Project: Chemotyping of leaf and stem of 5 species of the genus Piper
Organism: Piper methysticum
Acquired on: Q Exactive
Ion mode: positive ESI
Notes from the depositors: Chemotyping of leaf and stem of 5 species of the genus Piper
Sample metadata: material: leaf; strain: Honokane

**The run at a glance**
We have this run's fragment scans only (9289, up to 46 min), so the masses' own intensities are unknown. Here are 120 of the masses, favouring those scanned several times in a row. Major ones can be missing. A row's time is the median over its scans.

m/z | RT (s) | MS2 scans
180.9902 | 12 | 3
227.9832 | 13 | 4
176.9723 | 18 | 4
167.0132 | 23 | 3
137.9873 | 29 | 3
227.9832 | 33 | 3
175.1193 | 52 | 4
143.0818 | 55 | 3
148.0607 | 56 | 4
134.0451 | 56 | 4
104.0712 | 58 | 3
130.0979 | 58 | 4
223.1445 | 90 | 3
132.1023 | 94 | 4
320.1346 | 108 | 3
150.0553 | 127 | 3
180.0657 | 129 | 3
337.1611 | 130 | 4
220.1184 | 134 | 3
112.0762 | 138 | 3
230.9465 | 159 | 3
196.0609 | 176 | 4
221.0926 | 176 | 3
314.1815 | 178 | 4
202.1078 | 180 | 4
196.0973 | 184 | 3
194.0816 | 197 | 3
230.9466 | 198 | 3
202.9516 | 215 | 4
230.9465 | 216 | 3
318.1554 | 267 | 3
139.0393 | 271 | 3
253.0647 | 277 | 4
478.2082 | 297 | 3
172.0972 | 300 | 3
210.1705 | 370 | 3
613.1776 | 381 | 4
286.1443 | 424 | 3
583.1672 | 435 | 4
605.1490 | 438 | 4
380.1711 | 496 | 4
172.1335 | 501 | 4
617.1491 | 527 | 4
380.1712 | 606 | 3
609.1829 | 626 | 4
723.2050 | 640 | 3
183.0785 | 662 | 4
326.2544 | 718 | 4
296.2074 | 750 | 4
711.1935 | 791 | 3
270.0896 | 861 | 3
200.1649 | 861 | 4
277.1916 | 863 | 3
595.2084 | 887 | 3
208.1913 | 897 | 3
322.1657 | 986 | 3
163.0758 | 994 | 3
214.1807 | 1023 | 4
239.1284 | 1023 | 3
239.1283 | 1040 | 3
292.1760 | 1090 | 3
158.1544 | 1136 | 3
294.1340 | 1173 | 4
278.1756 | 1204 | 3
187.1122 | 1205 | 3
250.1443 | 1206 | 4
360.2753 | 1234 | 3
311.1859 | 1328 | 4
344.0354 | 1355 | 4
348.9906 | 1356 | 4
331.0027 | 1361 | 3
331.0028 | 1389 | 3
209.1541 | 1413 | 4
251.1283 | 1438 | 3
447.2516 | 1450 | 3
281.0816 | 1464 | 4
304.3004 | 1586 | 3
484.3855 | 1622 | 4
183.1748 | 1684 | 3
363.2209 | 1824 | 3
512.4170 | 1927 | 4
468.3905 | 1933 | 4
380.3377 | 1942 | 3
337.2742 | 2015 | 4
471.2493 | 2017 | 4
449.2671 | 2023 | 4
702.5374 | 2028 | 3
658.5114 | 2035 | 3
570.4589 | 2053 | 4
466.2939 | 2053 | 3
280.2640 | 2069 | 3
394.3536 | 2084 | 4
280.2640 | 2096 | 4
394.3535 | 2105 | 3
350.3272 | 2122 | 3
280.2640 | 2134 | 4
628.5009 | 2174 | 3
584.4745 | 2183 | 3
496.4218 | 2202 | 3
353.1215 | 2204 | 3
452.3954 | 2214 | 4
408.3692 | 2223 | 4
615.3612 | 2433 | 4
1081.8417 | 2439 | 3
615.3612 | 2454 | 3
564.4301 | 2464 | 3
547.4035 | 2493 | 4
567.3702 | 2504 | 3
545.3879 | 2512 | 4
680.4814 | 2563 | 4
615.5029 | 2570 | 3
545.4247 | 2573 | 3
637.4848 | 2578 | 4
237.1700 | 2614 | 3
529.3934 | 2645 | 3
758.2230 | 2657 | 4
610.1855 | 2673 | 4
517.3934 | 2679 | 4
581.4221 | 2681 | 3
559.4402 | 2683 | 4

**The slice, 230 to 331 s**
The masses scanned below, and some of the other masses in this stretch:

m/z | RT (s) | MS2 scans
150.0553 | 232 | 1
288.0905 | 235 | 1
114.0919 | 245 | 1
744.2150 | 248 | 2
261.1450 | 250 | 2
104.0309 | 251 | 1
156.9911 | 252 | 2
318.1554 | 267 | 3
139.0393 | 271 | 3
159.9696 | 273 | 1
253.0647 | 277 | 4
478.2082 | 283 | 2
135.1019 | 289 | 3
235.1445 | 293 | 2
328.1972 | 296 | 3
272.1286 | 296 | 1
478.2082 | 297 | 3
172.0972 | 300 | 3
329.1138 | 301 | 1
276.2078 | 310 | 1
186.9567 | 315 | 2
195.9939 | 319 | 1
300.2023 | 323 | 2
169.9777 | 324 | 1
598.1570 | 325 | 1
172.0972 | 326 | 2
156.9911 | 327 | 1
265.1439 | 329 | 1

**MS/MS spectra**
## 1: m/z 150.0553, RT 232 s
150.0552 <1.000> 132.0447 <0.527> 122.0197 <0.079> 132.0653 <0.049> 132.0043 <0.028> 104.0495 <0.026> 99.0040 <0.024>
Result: Fragment formulas: 132.0447 C8H6NO+, 104.0495 C7H6N+. Composition C8H8NO2+; not identified further.
Chance of each structure for C8H7NO2 [M+H]+: 0.30 3H-indole-2,3-diol, OC1=Nc2ccccc2C1O; 0.04 2-oxo-N-phenylacetamide, O=CC(=O)Nc1ccccc1; 0.66 other

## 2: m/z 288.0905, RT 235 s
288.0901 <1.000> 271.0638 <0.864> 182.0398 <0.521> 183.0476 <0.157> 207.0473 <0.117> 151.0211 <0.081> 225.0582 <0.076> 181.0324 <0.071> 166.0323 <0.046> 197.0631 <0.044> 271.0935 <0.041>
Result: Assigned product ions: 271.0638 C12H15O5S+, 207.0473 C11H11O2S+, 183.0476 C9H11O2S+, 151.0211 C8H7OS+. Composition C12H18NO5S+; not identified further. Likely class: Phenols.

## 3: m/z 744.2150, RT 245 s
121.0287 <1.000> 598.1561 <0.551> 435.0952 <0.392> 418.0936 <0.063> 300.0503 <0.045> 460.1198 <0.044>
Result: Precursor loses C6H10O4 to 598.1561. Candidate ion formulas, none certain: C35H38NO17+ 0.76. Under C35H38NO17+: peaks explained: 598.1561 C29H28NO13+, 418.0936 C23H16NO7+, 300.0503 C15H10NO6+, 121.0287 C7H5O2+. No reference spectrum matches.

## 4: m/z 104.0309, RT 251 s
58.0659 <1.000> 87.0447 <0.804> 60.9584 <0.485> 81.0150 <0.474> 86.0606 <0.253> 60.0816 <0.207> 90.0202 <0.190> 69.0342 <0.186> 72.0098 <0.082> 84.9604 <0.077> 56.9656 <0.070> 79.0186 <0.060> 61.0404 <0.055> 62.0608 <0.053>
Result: No formula scored well. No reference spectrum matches.

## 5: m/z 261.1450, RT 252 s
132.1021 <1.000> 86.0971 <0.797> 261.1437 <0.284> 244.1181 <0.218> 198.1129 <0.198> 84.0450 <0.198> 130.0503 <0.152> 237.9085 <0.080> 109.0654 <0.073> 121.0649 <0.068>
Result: Fragments: 132.1021 C6H14NO2+, 86.0971 C5H12N+. gamma-Glutamylleucine, C11H20N2O5, [M+H]+, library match (level 2). SMILES CC(C)CC(N=C(O)CCC(N)C(=O)O)C(=O)O Regioisomers cannot be ruled out by MS2. Belongs to Organic acids and derivatives / Carboxylic acids and derivatives.

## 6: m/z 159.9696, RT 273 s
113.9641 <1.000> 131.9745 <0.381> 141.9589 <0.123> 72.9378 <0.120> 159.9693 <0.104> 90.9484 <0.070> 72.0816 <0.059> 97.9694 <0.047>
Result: Likely inorganic or metal-containing ion.

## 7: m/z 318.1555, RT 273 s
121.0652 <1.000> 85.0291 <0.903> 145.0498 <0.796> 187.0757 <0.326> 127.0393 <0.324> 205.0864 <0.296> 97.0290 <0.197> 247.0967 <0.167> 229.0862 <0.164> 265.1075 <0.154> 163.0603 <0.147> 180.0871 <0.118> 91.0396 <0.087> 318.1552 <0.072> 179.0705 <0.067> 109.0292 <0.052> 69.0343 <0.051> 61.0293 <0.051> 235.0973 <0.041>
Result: Assigned product ions: 121.0652 C8H9O+, 85.0291 C4H5O2+. [M+NH4]+, C14H20O7, OC1C(OCCc2ccc(O)cc2)OC(CO)C(O)C1O, Salidroside [level 2] Could also be 2-[4-(2-hydroxyethyl)phenoxy]-6-(hydroxymethyl)oxane-3,4,5-triol (OCCc1ccc(OC2OC(CO)C(O)C(O)C2O)cc1). Compound class: Organic oxygen compounds / Organooxygen compounds.

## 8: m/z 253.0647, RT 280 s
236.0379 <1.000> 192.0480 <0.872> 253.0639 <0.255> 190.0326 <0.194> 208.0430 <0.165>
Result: Peaks explained: 236.0379 C11H10NO3S+, 192.0480 C10H10NOS+. Likely formula C11H12N2O3S ([M+H]+, ion C11H13N2O3S+).

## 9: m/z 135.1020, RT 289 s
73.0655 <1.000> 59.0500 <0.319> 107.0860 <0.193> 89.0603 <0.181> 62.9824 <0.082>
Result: Peaks explained: 89.0603 C4H9O2+, 73.0655 C4H9O+, 59.0500 C3H7O+. Likely formula C6H14O3 ([M+H]+, ion C6H15O3+). Likely class: Organooxygen compounds.
Chance of each structure for C6H14O3 [M+H]+: 0.57 2-(2-Ethoxyethoxy)ethanol, CCOCCOCCO; 0.43 other

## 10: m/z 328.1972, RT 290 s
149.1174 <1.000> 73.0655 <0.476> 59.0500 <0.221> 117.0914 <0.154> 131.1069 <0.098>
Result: Fragments: 149.1174 C7H17O3+, 117.0914 C6H13O2+, 73.0655 C4H9O+, 59.0500 C3H7O+. Likely formula C13H26O8 ([M+NH4]+, ion C13H30NO8+).

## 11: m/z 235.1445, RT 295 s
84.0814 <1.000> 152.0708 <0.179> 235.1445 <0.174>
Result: Fragment formulas: 152.0708 C8H10NO2+, 84.0814 C5H10N+. Ion formula probably C13H19N2O2+.

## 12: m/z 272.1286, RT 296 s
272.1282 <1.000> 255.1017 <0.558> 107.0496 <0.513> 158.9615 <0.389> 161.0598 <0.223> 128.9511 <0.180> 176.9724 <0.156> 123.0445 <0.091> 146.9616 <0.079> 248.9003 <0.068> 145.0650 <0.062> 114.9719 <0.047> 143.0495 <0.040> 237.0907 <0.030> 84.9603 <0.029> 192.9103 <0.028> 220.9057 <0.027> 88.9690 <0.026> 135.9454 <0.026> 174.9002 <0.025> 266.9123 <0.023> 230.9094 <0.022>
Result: Fragments: 255.1017 C16H15O3+, 161.0598 C10H9O2+, 123.0445 C7H7O2+, 107.0496 C7H7O+. Composition C16H18NO3+; not identified further.

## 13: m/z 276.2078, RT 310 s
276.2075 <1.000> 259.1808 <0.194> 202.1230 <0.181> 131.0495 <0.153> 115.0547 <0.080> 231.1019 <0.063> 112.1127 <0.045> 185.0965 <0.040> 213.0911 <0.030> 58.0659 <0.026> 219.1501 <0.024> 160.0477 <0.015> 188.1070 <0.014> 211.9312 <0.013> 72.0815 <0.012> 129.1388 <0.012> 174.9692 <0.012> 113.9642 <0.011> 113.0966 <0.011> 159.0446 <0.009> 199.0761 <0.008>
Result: Assigned ions: 259.1808 C16H23N2O+, 202.1230 C13H16NO+, 131.0495 C9H7O+, 115.0547 C9H7+. Likely formula C16H25N3O ([M+H]+, ion C16H26N3O+). Likely class: Benzene and substituted derivatives.
Chance of each structure for C16H25N3O [M+H]+: 0.22 N-[4-(3-aminopropylamino)butyl]-3-phenylprop-2-enamide, NCCCNCCCCNC(=O)C=Cc1ccccc1 (in silico); 0.78 other

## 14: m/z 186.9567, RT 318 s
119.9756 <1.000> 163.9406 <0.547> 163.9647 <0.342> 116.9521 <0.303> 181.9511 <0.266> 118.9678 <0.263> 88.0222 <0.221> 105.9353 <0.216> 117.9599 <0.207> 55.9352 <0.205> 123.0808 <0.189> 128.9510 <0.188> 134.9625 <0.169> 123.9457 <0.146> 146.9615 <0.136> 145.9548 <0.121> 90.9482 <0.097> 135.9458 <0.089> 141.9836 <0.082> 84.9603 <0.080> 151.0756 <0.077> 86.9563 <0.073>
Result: Likely inorganic or metal-containing ion.

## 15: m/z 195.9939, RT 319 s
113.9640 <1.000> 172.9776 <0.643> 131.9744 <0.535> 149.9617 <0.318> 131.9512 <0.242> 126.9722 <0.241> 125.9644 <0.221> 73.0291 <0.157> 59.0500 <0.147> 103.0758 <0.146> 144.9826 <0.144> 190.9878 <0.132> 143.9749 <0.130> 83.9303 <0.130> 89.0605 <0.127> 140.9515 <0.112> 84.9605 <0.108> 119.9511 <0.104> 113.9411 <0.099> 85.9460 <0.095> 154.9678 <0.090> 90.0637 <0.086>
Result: Likely inorganic or metal-containing ion.

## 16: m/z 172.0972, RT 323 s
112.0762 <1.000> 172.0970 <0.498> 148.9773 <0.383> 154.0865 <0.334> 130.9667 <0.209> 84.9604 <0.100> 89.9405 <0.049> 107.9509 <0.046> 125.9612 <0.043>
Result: Fragments: 154.0865 C8H12NO2+, 112.0762 C6H10NO+. Likely formula C8H13NO3 ([M+H]+, ion C8H14NO3+).

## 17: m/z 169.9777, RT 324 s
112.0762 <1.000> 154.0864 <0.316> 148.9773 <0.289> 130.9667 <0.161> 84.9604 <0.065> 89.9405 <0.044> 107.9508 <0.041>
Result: Reads as iron adduct ion (FeC4H6N2O2+).

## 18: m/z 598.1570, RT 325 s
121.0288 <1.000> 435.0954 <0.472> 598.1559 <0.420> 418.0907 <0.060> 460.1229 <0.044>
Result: Candidate ion formulas, none certain: C29H28NO13+ 0.80. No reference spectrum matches.

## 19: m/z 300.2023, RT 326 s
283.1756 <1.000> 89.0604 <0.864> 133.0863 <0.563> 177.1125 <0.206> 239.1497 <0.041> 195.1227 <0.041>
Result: Fragments: 283.1756 C12H27O7+, 239.1497 C10H23O6+, 133.0863 C6H13O3+, 89.0604 C4H9O2+. Hexaethylene glycol, OCCOCCOCCOCCOCCOCCO; C12H26O7, [M+NH4]+. No standard was run. Likely class: Organooxygen compounds.
Chance of each structure for C12H26O7 [M+NH4]+: 0.94 Hexaethylene glycol, OCCOCCOCCOCCOCCOCCO; 0.06 other

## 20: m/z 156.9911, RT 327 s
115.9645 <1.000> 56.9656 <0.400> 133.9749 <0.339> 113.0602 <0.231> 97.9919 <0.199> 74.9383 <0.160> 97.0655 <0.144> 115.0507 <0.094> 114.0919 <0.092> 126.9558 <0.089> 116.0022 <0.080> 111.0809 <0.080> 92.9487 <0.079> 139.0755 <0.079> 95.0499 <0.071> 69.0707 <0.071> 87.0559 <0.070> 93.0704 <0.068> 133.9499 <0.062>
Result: No formula scored well. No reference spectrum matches.

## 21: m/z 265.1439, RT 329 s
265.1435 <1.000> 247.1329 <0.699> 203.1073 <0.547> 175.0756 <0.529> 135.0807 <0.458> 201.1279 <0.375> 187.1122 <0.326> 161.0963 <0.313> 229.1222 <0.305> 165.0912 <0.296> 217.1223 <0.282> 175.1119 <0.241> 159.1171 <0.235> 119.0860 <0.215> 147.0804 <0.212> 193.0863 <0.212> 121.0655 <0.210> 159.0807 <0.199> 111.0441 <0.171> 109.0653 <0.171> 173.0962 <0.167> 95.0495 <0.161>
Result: Assigned ions: 247.1329 C15H19O3+, 203.1073 C13H15O2+, 175.0756 C11H11O2+. Likely formula C15H20O4 ([M+H]+, ion C15H21O4+).

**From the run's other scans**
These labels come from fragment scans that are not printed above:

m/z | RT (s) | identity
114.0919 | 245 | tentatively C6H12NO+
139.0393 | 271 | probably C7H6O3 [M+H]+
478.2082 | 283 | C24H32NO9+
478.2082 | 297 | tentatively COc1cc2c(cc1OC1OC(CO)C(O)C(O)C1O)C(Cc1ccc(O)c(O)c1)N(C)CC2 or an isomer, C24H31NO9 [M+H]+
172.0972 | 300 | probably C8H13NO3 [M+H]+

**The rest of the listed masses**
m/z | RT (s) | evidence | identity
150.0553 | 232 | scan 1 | C8H8NO2+
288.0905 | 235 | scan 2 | C12H18NO5S+
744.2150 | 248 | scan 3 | unlabelled
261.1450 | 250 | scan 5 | putatively gamma-Glutamylleucine or an isomer, C11H20N2O5 [M+H]+
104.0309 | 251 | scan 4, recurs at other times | unlabelled (perhaps background, or a peak's tail)
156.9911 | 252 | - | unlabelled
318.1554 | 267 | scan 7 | putatively Salidroside or an isomer, C14H20O7 [M+NH4]+
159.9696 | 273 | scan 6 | probably an inorganic or metal-containing ion
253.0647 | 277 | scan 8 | probably C11H12N2O3S [M+H]+
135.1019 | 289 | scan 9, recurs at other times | probably C6H14O3 [M+H]+ (perhaps background, or a peak's tail)
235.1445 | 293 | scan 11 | tentatively C13H19N2O2+
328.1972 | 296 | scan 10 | probably C13H26O8 [M+NH4]+
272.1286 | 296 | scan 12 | C16H18NO3+
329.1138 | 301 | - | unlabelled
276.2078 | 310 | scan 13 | probably C16H25N3O [M+H]+
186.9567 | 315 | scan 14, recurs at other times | probably an inorganic or metal-containing ion (perhaps background, or a peak's tail)
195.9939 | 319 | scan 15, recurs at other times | probably an inorganic or metal-containing ion (perhaps background, or a peak's tail)
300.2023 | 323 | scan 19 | Hexaethylene glycol, C12H26O7 [M+NH4]+, usually a lab contaminant
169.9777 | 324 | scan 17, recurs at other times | probably an iron adduct ion (perhaps background, or a peak's tail)
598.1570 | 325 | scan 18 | unlabelled
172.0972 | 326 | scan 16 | probably C8H13NO3 [M+H]+
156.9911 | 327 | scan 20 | unlabelled
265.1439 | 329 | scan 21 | probably C15H20O4 [M+H]+